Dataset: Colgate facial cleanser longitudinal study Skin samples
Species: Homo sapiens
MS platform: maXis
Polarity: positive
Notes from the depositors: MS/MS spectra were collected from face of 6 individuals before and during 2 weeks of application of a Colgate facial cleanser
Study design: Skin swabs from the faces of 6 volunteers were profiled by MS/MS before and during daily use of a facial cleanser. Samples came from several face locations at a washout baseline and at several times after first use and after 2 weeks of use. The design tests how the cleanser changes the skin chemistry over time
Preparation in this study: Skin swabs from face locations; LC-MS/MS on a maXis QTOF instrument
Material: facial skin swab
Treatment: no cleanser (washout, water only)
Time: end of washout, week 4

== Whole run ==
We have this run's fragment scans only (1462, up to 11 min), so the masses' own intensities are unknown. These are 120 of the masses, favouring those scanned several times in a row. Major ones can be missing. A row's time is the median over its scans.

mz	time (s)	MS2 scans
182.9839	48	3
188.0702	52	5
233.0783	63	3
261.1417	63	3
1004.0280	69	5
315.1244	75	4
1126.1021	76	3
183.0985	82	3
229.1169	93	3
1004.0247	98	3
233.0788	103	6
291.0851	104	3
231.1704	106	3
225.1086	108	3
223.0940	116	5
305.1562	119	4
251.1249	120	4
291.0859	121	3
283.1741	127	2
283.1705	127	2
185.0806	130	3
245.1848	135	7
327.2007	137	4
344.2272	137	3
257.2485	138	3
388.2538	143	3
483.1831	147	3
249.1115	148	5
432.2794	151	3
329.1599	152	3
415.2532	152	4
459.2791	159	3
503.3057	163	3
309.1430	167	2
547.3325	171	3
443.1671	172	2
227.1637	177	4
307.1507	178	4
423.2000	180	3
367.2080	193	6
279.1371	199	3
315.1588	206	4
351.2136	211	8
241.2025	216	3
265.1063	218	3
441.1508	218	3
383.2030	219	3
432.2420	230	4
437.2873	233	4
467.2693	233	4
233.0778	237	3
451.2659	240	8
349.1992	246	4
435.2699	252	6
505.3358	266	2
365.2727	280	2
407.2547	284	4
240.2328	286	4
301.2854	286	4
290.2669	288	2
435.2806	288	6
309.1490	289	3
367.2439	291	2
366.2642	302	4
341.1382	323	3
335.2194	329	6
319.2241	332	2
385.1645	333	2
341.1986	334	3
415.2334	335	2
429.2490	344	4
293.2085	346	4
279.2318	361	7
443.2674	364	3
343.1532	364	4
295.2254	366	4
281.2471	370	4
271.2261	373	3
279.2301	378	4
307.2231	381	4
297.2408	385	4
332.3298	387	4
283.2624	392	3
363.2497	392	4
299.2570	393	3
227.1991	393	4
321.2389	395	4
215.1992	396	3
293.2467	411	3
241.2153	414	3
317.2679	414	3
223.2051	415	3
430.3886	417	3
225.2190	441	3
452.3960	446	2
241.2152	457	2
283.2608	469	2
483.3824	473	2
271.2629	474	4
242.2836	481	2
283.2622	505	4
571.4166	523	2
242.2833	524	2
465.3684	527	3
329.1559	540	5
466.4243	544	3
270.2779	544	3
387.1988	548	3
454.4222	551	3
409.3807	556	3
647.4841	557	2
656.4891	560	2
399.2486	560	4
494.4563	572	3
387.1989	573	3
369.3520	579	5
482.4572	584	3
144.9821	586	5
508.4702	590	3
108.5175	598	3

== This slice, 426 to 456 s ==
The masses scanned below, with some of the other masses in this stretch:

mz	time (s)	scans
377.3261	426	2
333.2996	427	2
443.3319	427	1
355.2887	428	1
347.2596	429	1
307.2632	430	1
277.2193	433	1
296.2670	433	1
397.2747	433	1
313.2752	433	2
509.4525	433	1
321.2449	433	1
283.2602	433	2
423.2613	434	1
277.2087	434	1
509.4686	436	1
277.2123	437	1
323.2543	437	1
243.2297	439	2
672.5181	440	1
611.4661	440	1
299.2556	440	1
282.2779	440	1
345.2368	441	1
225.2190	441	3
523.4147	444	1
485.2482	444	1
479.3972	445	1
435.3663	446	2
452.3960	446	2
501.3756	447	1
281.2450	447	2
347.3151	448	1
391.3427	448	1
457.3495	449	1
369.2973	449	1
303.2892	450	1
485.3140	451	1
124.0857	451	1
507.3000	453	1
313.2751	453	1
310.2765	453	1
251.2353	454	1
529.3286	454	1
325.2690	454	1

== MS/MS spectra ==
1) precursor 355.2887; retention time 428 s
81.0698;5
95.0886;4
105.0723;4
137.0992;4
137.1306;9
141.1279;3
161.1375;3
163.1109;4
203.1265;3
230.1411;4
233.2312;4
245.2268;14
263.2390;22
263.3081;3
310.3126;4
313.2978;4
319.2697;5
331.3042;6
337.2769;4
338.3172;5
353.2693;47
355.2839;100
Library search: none. No confident formula. Mass differences fit 2 H2O to 319.2697. Small ions: 141.1279 C9H17O+, 81.0698 C6H9+.

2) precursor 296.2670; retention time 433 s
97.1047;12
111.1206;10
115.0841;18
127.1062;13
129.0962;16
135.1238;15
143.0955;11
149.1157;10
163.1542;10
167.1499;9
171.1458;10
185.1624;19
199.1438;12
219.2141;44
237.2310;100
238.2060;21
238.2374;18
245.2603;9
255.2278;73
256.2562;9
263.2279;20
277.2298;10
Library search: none. No confident formula.

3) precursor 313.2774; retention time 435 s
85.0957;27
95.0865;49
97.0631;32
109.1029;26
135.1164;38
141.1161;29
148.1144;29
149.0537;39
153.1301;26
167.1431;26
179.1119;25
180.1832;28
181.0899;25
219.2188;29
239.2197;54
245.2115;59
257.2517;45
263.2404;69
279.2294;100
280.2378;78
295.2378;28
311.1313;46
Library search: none. No confident formula. Small ions: 95.0865 C7H11+.

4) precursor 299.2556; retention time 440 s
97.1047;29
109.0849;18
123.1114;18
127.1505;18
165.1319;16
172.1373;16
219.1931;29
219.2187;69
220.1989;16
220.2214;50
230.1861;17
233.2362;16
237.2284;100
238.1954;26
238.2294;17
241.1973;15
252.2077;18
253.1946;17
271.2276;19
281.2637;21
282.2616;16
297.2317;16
Ion formula probably C18H35O3+. This scan alone may not settle the call. Some main peaks are unassigned, so the spectrum may be mixed.

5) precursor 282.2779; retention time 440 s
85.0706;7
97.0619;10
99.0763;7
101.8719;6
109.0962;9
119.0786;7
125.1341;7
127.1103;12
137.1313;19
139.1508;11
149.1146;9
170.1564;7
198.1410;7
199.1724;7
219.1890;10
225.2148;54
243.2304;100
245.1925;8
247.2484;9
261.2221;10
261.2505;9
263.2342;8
Ion formula probably C18H36NO+. Some main peaks are unassigned, so the spectrum may be mixed.

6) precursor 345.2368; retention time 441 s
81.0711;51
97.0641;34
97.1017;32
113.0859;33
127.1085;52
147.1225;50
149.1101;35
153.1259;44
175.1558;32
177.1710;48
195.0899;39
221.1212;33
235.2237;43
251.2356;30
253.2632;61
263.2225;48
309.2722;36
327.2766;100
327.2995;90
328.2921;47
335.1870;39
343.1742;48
Ion formula probably C20H34NaO3+. Another ion of the same compound would help confirm this.

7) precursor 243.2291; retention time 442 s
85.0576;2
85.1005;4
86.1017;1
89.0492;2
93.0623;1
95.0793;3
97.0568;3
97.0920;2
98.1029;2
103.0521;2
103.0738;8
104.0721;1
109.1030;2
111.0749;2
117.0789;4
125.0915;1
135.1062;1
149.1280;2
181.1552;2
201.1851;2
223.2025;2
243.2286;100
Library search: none. No confident formula.

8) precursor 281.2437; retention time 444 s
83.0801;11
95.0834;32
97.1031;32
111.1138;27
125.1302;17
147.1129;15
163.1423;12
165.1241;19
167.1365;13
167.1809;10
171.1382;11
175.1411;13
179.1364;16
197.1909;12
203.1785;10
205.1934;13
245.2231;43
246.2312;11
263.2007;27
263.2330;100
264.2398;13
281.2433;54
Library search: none. Formula candidates: C16H34NaO2+ 0.10. Mass differences fit H2O to 263.2330, 2 H2O to 245.2231.

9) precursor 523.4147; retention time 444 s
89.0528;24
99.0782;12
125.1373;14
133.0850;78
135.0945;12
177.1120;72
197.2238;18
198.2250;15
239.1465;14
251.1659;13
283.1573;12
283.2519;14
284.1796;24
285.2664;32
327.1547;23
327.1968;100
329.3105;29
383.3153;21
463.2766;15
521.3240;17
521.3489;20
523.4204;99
Ion formula probably C28H59O8+. This scan alone may not settle the call. Some main peaks are unassigned, so the spectrum may be mixed.

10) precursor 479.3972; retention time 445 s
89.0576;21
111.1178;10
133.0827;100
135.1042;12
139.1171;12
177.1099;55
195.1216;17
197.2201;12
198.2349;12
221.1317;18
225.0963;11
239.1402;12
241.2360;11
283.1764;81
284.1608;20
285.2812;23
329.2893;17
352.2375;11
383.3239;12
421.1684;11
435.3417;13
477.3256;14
Ion formula probably C26H55O7+. This scan alone may not settle the call.

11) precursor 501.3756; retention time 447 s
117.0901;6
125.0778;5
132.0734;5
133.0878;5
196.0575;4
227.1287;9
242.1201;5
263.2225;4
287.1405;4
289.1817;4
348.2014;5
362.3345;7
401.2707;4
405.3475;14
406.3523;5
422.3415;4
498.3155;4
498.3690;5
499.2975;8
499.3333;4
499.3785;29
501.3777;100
Ion formula probably C26H54NaO7+. Another ion of the same compound would help confirm this.

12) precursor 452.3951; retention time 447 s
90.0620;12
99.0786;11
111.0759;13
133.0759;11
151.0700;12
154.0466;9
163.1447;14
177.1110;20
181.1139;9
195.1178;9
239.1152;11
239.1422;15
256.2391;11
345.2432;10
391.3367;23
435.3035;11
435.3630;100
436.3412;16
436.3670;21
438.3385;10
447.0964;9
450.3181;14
Ion formula C24H54NO6+; adduct and structure open. This scan alone may not settle the call.

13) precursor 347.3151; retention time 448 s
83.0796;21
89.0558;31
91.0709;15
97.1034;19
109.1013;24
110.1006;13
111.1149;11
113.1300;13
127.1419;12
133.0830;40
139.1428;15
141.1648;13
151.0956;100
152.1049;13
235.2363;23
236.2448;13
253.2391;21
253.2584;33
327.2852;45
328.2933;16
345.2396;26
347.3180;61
Ion C20H43O4+, likely [M+H]+ of C20H42O4; structure open. Some main peaks are unassigned, so the spectrum may be mixed.

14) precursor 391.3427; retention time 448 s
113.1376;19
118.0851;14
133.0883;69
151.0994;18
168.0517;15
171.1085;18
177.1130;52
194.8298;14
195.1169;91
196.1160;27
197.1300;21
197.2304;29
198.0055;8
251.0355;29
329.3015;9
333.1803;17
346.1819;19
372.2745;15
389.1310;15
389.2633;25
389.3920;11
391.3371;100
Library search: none. No confident formula. Small ions: 118.0851 C5H12NO2+.

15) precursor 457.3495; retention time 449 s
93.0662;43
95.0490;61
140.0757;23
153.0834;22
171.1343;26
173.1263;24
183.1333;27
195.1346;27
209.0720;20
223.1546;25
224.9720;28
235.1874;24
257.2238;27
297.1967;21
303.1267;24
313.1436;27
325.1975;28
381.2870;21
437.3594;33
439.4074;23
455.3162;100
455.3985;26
Ion formula probably C24H50NaO6+. Another ion of the same compound would help confirm this.

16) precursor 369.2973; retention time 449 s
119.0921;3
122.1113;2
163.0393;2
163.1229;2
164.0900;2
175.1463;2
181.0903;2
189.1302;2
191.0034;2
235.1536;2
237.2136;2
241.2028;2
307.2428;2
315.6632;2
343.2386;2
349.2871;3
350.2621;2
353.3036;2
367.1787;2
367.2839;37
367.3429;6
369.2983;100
Comes out with scan 13, and together they fit one molecule, C20H42O4, as [M+H]+ there and [M+Na]+ here. Going by this scan only: Ion formula probably C22H41O4+. This scan alone may not settle the call.

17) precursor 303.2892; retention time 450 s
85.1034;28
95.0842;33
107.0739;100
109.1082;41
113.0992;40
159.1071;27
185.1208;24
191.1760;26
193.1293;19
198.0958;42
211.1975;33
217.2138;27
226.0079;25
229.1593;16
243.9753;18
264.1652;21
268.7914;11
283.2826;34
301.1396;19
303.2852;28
Ion formula C18H39O3+; adduct and structure open. This scan alone may not settle the call. Some main peaks are unassigned, so the spectrum may be mixed.

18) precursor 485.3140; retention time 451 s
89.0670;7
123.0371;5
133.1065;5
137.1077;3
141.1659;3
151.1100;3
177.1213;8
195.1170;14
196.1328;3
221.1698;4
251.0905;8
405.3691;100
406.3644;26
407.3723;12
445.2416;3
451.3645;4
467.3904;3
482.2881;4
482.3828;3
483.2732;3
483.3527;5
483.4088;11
Ion formula C23H49O8S+; adduct and structure open. This scan alone may not settle the call. Some main peaks are unassigned, so the spectrum may be mixed.

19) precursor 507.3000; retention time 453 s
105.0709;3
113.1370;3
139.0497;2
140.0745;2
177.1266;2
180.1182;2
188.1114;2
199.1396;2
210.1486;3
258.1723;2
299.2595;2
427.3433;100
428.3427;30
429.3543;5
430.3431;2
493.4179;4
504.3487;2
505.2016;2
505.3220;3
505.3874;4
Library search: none. Formula candidates: C25H49O6P2+ 0.10. Mass differences fit SO3 to 427.3433.

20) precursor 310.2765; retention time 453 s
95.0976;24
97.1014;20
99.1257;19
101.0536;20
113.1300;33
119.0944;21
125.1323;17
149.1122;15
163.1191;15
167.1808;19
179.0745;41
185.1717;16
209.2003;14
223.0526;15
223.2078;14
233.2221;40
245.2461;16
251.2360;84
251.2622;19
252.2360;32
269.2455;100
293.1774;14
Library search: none. No confident formula. Small ions: 125.1323 C9H17+, 97.1014 C7H13+.

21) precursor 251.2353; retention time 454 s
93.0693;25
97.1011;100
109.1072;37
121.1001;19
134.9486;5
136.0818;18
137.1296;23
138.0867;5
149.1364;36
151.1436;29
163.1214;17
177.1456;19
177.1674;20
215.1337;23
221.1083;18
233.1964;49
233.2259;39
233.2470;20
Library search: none. No confident formula. Mass differences fit H2O to 233.2259. Small ions: 97.1011 C7H13+.

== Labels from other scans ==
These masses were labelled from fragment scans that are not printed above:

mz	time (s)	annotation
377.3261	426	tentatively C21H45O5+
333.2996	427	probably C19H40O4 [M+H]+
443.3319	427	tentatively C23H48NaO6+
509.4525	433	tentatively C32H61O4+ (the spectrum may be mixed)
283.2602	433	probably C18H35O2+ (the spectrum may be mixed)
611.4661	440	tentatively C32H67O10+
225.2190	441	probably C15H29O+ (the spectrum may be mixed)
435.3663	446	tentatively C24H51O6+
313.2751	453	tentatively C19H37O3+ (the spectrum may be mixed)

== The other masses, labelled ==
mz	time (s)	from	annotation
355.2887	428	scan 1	unlabelled
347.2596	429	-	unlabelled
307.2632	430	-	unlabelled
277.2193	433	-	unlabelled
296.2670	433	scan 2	unlabelled
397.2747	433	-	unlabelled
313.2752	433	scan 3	unlabelled
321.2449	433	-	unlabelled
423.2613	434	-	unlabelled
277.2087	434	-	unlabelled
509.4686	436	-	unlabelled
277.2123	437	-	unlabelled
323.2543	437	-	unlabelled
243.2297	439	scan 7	unlabelled
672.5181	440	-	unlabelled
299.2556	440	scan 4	tentatively C18H35O3+ (the spectrum may be mixed)
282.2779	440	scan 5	tentatively C18H36NO+ (the spectrum may be mixed)
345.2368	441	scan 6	tentatively C20H34NaO3+
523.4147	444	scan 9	tentatively C28H59O8+ (the spectrum may be mixed)
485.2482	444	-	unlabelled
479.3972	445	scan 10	tentatively C26H55O7+
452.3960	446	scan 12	probably C24H54NO6+
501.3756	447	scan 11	tentatively C26H54NaO7+
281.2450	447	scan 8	unlabelled
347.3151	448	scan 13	probably C20H42O4 [M+H]+ (the spectrum may be mixed)
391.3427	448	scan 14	unlabelled
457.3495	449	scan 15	tentatively C24H50NaO6+
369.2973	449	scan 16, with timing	tentatively C22H41O4+, though it may just be [M+Na]+ of the molecule that gives 347.3151 (C20H42O4)
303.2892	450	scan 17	probably C18H39O3+ (the spectrum may be mixed)
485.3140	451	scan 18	probably C23H49O8S+ (the spectrum may be mixed)
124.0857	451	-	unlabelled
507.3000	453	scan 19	unlabelled
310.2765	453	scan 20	unlabelled
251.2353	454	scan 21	unlabelled
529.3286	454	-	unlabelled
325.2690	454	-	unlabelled